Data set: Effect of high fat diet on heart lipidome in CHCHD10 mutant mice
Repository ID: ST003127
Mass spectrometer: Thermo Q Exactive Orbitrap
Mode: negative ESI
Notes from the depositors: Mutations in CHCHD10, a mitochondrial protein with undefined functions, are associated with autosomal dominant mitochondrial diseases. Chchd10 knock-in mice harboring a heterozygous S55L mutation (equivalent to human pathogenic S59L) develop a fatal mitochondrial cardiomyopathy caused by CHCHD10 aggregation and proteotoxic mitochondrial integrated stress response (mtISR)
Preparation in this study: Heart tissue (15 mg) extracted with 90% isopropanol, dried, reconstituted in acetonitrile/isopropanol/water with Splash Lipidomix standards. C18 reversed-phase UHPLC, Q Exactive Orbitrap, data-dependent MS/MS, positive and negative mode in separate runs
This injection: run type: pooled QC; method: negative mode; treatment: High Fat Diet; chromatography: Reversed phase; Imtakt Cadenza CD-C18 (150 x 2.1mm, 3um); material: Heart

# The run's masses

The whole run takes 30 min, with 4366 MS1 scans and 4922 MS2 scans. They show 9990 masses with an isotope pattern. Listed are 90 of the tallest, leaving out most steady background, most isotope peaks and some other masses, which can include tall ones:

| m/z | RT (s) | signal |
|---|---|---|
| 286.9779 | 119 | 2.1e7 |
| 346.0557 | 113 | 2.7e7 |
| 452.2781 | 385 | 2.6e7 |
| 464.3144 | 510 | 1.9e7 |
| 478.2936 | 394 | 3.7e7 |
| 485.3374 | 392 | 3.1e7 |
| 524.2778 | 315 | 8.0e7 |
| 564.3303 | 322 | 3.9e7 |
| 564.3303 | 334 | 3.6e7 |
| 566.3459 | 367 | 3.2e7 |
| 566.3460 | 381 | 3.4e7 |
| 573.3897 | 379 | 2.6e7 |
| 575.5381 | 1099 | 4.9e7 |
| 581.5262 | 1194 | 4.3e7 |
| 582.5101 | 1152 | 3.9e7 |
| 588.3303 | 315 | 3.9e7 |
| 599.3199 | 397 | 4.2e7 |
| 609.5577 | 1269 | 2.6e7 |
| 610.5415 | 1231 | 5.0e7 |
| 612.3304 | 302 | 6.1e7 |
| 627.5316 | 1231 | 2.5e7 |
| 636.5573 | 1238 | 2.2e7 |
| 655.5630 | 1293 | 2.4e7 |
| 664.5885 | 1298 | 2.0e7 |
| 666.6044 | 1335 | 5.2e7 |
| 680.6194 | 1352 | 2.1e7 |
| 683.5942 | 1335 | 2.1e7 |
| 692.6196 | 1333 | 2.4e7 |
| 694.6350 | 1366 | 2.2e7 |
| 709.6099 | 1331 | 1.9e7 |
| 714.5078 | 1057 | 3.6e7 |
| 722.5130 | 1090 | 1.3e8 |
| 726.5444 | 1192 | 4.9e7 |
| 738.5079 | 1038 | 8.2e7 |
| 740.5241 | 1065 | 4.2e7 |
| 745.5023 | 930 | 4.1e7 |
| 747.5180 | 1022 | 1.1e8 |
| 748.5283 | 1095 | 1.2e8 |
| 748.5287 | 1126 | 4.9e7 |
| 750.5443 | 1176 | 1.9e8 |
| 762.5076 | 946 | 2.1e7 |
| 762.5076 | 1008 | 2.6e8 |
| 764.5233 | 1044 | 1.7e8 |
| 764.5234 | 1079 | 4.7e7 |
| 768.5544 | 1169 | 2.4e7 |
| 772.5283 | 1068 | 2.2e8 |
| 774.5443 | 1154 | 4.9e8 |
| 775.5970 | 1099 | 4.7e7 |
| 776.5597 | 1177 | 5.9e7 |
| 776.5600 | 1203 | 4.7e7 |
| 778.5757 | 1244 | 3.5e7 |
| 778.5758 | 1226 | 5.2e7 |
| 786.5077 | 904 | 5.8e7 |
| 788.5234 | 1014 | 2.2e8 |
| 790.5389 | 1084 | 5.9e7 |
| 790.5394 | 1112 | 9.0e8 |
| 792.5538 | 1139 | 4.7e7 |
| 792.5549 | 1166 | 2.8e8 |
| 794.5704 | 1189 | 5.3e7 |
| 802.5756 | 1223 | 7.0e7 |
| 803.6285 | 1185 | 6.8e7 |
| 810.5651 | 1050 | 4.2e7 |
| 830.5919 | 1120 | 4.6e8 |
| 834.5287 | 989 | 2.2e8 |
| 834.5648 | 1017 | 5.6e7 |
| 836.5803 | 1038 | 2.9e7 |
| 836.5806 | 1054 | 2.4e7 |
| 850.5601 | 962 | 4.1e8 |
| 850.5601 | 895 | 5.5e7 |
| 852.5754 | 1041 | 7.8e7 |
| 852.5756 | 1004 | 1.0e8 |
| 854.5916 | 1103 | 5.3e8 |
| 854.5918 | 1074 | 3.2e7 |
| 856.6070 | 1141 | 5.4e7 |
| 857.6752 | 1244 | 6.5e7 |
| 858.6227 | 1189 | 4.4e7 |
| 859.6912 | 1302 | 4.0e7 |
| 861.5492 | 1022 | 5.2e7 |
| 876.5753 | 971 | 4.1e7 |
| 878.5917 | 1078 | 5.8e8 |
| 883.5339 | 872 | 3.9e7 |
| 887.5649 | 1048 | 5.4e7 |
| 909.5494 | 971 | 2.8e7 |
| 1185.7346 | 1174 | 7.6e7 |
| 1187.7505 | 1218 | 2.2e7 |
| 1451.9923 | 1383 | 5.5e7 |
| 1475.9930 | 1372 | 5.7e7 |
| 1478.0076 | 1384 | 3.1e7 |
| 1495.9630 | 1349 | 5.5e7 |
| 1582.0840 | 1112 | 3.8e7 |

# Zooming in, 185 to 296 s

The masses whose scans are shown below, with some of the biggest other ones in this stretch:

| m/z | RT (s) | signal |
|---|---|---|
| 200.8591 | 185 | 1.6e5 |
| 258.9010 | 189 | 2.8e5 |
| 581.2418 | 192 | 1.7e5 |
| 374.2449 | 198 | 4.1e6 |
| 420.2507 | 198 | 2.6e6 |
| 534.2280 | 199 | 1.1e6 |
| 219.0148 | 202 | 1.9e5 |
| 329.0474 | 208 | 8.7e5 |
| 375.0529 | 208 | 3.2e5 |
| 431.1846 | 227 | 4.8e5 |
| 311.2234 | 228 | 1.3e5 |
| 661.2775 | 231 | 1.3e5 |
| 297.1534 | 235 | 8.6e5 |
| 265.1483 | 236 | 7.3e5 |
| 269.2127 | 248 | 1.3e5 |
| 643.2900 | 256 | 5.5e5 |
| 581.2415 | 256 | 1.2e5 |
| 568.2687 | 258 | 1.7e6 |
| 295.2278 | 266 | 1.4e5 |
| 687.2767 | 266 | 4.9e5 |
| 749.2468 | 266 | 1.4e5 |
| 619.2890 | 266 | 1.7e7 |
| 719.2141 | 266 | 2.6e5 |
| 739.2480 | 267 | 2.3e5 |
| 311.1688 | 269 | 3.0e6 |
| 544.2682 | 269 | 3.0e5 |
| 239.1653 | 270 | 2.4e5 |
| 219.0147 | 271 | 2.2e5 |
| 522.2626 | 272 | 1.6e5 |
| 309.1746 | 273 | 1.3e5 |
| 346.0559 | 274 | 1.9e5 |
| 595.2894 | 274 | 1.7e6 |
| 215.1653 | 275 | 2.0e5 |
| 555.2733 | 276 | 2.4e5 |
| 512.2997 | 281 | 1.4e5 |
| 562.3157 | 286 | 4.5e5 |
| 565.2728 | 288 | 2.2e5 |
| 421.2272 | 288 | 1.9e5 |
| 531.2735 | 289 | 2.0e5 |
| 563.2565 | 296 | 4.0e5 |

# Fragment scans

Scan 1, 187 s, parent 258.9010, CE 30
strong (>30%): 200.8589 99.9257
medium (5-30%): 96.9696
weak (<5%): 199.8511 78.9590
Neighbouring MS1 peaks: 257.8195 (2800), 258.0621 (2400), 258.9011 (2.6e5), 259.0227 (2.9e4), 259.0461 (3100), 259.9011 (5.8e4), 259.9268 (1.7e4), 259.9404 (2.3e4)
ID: Likely inorganic or metal-containing ion. Estimated probability 0.80.

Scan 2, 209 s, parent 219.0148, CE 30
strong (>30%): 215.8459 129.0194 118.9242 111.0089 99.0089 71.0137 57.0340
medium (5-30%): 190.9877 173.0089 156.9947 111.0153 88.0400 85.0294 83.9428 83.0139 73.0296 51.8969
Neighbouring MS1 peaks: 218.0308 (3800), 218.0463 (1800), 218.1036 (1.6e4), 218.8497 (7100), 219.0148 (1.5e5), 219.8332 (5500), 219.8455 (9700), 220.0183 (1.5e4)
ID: Ion formula C7H7O8-; adduct and structure open. Estimated probability 0.99.
Peak formulas, by exact mass:
  m/z 173.0089 C6H5O6- (CH2O2 lost)
  m/z 129.0194 C5H5O4- (C2H2O4 lost)
  m/z 111.0089 C5H3O3-
  m/z 99.0089 C4H3O3-
  m/z 85.0294 C4H5O2-
  m/z 83.0139 C4H3O2-
  m/z 73.0296 C3H5O2-
  m/z 71.0137 C3H3O2-
  m/z 57.0340 C3H5O-

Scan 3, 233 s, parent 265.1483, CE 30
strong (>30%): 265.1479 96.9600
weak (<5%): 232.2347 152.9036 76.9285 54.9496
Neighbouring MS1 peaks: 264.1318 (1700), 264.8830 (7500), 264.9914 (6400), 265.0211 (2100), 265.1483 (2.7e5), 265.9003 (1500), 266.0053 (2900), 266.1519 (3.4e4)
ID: Ion formula probably C12H25O4S-. Estimated probability 0.54.
Peak formulas, by exact mass:
  m/z 265.1479 C12H25O4S- precursor
  m/z 96.9600 HO4S-

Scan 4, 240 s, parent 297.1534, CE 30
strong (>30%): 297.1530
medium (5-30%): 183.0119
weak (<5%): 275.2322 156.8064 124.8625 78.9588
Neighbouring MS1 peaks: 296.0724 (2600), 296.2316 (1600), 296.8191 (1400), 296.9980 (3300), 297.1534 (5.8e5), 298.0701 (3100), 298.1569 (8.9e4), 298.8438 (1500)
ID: Ranked ion formulas (unconfirmed): C16H25O3S- 0.50. Top candidate: [M-H]- of C16H26O3S. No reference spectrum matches.

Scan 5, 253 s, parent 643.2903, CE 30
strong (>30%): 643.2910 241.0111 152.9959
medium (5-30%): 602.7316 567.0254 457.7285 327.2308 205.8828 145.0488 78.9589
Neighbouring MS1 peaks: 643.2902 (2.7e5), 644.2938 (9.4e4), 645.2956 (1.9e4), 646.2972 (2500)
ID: Likely the lipid LPI 22:6 (C31H49O12P, [M-H]-). This scan alone may not settle the call. Estimated probability 0.84.
Peak formulas, by exact mass:
  m/z 643.2910 C31H48O12P- precursor
  m/z 327.2308 C15H36O5P-
  m/z 241.0111 C6H10O8P-
  m/z 152.9959 C3H6O5P-
  m/z 78.9589 O3P-

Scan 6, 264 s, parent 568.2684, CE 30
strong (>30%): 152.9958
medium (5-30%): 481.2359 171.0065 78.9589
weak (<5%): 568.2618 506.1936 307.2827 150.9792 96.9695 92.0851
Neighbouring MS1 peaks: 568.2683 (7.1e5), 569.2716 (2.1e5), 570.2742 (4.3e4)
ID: Tentatively the lipid LPS 22:6 (C28H44NO9P, [M-H]-). Estimated probability 0.55.
Peak formulas, by exact mass:
  m/z 568.2618 C28H43NO9P- precursor
  m/z 481.2359 C25H38O7P- (C3H5NO2 lost)
  m/z 171.0065 C3H8O6P-
  m/z 152.9958 C3H6O5P-
  m/z 78.9589 O3P-

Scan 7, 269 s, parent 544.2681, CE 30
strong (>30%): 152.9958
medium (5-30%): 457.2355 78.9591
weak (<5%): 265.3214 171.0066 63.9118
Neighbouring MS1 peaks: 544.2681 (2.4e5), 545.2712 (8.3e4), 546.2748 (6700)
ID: Lipid LPS 20:4 (C26H44NO9P, [M-H]-); chains and positions are not fixed. Estimated probability 0.96.
Peak formulas, by exact mass:
  m/z 457.2355 C23H38O7P- (C3H5NO2 lost)
  m/z 152.9958 C3H6O5P-
  m/z 78.9591 O3P-

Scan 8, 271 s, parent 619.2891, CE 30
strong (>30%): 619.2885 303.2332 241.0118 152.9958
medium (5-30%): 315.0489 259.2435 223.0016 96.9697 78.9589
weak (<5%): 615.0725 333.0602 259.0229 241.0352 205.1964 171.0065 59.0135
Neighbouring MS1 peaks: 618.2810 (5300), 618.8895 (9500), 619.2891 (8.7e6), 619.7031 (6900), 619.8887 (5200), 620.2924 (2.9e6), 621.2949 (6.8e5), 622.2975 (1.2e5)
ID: lysophosphatidylinositol; LPI 20:4; C29H49O12P; [M-H]-.
Peak formulas, by exact mass:
  m/z 619.2885 C29H48O12P- precursor
  m/z 315.0489 C9H16O10P-
  m/z 303.2332 C20H31O2-
  m/z 259.2435 C19H31-
  m/z 241.0118 C6H10O8P-
  m/z 223.0016 C6H8O7P-
  m/z 171.0065 C3H8O6P-
  m/z 152.9958 C3H6O5P-
  m/z 96.9697 H2O4P-
  m/z 78.9589 O3P-
  m/z 59.0135 C2H3O2-

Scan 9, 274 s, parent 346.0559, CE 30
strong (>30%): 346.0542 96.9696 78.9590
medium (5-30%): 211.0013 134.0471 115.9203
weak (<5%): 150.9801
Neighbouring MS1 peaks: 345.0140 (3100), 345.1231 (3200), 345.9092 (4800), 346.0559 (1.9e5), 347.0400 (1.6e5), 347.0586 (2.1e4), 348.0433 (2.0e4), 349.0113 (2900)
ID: Putatively adenosine 5'-monophosphate (C10H14N5O7P, [M-H]-): Nc1ncnc2c1ncn2C1OC(COP(=O)(O)O)C(O)C1O Alternative with the same formula: 2'-Deoxyguanosine 5'-monophosphate (Nc1nc(=O)c2ncn(C3CC(O)C(COP(=O)(O)O)O3)c2[nH]1). Belongs to Nucleosides, nucleotides, and analogues > Purine nucleotides.
Peak formulas, by exact mass:
  m/z 346.0542 C10H13N5O7P- precursor
  m/z 211.0013 C5H8O7P-
  m/z 150.9801 C3H4O5P-
  m/z 134.0471 C5H4N5-
  m/z 96.9696 H2O4P-
  m/z 78.9590 O3P-

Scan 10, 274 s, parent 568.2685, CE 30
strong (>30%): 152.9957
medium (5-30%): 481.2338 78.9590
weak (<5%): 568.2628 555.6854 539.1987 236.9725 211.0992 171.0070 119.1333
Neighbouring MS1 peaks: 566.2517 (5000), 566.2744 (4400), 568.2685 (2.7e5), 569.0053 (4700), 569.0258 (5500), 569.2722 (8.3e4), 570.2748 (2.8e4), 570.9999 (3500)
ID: Ion formula C28H43NO9P-; adduct and structure open. Estimated probability 1.00. Class: Glycerophospholipids.
Peak formulas, by exact mass:
  m/z 568.2628 C28H43NO9P- precursor
  m/z 171.0070 C3H8O6P-
  m/z 152.9957 C3H6O5P-
  m/z 78.9590 O3P-

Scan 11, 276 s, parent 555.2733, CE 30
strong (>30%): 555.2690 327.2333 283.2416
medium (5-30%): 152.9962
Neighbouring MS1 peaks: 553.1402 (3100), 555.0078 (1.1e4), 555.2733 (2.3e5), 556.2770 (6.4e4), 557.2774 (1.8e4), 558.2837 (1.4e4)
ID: Tentatively the lipid LPG 22:6 (C28H45O9P, [M-H]-). Estimated probability 0.68.
Peak formulas, by exact mass:
  m/z 555.2690 C28H44O9P- precursor
  m/z 327.2333 C22H31O2-
  m/z 152.9962 C3H6O5P-

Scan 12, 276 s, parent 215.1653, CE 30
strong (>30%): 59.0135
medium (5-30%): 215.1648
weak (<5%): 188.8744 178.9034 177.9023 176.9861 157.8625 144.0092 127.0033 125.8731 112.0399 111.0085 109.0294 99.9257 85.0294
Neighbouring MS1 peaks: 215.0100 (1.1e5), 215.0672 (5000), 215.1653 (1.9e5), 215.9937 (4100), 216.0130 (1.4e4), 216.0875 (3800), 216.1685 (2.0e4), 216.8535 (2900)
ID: Ion C12H23O3-, likely [M-H]- of C12H24O3; structure open. Estimated probability 0.74.
Peak formulas, by exact mass:
  m/z 215.1648 C12H23O3- precursor
  m/z 59.0135 C2H3O2-
Possible structures for C12H24O3 [M-H]- (probability):
  3-hydroxylauric acid, CCCCCCCCCC(O)CC(=O)O (0.21)
  something else (0.79)

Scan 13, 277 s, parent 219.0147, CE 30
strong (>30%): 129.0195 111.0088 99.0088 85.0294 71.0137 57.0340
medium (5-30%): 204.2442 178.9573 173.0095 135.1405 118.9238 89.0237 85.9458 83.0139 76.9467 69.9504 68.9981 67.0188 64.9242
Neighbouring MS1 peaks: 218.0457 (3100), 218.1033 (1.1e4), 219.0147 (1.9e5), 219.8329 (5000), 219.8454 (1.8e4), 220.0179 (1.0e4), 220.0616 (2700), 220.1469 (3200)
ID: Ion formula C7H7O8-; adduct and structure open. Estimated probability 0.99.
Peak formulas, by exact mass:
  m/z 173.0095 C6H5O6- (CH2O2 lost)
  m/z 129.0195 C5H5O4- (C2H2O4 lost)
  m/z 111.0088 C5H3O3-
  m/z 99.0088 C4H3O3-
  m/z 89.0237 C3H5O3-
  m/z 85.0294 C4H5O2-
  m/z 83.0139 C4H3O2-
  m/z 71.0137 C3H3O2-
  m/z 68.9981 C3HO2-
  m/z 67.0188 C4H3O-
  m/z 57.0340 C3H5O-

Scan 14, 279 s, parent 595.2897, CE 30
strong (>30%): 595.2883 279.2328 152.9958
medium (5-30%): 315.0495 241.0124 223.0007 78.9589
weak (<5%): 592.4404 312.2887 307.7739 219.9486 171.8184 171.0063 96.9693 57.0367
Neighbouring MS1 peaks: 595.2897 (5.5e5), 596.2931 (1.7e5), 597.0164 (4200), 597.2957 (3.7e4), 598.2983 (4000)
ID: LPI 18:2, C27H49O12P, [M-H]-; lysophosphatidylinositol by its class-specific fragments.
Peak formulas, by exact mass:
  m/z 595.2883 C27H48O12P- precursor
  m/z 315.0495 C9H16O10P-
  m/z 279.2328 C18H31O2-
  m/z 241.0124 C6H10O8P-
  m/z 223.0007 C6H8O7P-
  m/z 152.9958 C3H6O5P-
  m/z 78.9589 O3P-

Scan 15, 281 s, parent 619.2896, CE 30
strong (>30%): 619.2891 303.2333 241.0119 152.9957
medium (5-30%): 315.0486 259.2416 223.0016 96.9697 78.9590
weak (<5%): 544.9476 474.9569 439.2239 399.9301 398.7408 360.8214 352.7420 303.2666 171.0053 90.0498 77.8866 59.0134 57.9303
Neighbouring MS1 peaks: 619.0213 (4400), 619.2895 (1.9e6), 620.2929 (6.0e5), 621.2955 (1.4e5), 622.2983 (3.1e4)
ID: LPI 20:4, C29H49O12P, [M-H]-; lysophosphatidylinositol by its class-specific fragments.
Peak formulas, by exact mass:
  m/z 619.2891 C29H48O12P- precursor
  m/z 315.0486 C9H16O10P-
  m/z 303.2333 C20H31O2-
  m/z 241.0119 C6H10O8P-
  m/z 223.0016 C6H8O7P-
  m/z 152.9957 C3H6O5P-
  m/z 96.9697 H2O4P-
  m/z 78.9590 O3P-

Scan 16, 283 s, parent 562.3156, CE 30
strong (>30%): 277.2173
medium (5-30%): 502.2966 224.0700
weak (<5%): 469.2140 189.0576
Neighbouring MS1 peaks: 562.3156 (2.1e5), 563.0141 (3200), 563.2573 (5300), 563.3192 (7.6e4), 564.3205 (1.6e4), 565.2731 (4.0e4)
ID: LPC 18:3, C26H48NO7P, [M+HCOO]-; lysophosphatidylcholine by its class-specific fragments. The chain is known only by its carbons and double bonds.
Peak formulas, by exact mass:
  m/z 277.2173 C18H29O2-
  m/z 224.0700 C7H15NO5P-

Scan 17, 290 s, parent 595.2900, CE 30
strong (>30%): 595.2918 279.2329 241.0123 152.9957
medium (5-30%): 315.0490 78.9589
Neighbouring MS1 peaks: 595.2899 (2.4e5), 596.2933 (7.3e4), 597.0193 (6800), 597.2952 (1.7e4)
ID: [M-H]- of LPI 18:2, C27H49O12P (rule-based lipid annotation).
Peak formulas, by exact mass:
  m/z 595.2918 C27H48O12P- precursor
  m/z 315.0490 C9H16O10P-
  m/z 279.2329 C18H31O2-
  m/z 241.0123 C6H10O8P-
  m/z 152.9957 C3H6O5P-
  m/z 78.9589 O3P-

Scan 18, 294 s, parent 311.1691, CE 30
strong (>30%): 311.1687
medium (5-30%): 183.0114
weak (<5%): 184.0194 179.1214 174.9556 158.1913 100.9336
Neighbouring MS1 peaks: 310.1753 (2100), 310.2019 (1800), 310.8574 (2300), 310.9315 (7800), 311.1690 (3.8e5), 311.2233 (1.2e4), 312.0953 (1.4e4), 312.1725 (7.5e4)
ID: Ion C17H27O3S-, likely [M-H]- of C17H28O3S; structure open. Estimated probability 0.95. Class: Benzene and substituted derivatives.
Peak formulas, by exact mass:
  m/z 311.1687 C17H27O3S- precursor
  m/z 184.0194 C8H8O3S-•
  m/z 183.0114 C8H7O3S-
Possible structures for C17H28O3S [M-H]- (probability):
  4-undecan-3-ylbenzenesulfonic acid, CCCCCCCCC(CC)c1ccc(S(=O)(=O)O)cc1 (0.12)
  4-undecan-6-ylbenzenesulfonic acid, CCCCCC(CCCCC)c1ccc(S(=O)(=O)O)cc1 (0.11)
  4-undecan-2-ylbenzenesulfonic acid, CCCCCCCCCC(C)c1ccc(S(=O)(=O)O)cc1 (0.06)
  C11-LAS, CCCCCCC(CCCC)c1ccc(S(=O)(=O)O)cc1 (0.05)
  something else (0.66)

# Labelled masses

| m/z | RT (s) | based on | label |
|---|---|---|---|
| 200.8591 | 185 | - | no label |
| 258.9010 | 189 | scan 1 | probably an inorganic or metal-containing ion |
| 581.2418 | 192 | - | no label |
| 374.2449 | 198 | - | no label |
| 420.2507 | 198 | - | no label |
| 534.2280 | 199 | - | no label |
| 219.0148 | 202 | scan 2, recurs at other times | C7H7O8- (perhaps background, or a peak's tail) |
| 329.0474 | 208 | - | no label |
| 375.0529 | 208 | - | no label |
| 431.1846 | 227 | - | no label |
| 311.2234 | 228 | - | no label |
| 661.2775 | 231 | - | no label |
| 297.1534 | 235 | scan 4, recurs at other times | no label (perhaps background, or a peak's tail) |
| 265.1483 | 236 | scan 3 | tentatively C12H25O4S- |
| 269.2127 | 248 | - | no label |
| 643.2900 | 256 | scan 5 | likely LPI 22:6, C31H49O12P [M-H]- |
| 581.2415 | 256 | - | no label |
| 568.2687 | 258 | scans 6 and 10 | tentatively LPS 22:6, C28H44NO9P [M-H]- |
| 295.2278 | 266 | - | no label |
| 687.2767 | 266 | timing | probably [M-H+HCOONa]- of the molecule that gives 619.2890 (LPI 20:4) |
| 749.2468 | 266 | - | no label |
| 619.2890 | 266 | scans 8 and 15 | LPI 20:4, C29H49O12P [M-H]- |
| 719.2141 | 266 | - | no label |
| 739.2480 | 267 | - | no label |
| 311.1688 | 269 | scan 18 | probably C17H28O3S [M-H]- |
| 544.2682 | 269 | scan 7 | LPS 20:4, C26H44NO9P [M-H]- |
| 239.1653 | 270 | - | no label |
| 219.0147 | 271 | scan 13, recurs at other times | C7H7O8- (perhaps background, or a peak's tail) |
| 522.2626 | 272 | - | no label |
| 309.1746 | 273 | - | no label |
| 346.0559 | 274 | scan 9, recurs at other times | putatively adenosine 5'-monophosphate or an isomer, C10H14N5O7P [M-H]- (perhaps background, or a peak's tail) |
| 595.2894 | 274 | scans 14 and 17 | LPI 18:2, C27H49O12P [M-H]- |
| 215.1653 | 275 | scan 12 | probably C12H24O3 [M-H]- |
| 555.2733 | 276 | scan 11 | tentatively LPG 22:6, C28H45O9P [M-H]- |
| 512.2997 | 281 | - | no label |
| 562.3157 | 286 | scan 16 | LPC 18:3, C26H48NO7P [M+HCOO]- |
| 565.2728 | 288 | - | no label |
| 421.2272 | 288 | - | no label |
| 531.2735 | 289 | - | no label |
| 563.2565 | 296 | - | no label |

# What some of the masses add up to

- At 266 s, 2 masses probably come from one molecule, LPI 20:4 (C29H49O12P): 619.2890 [M-H]- and 687.2767 [M-H+HCOONa]-.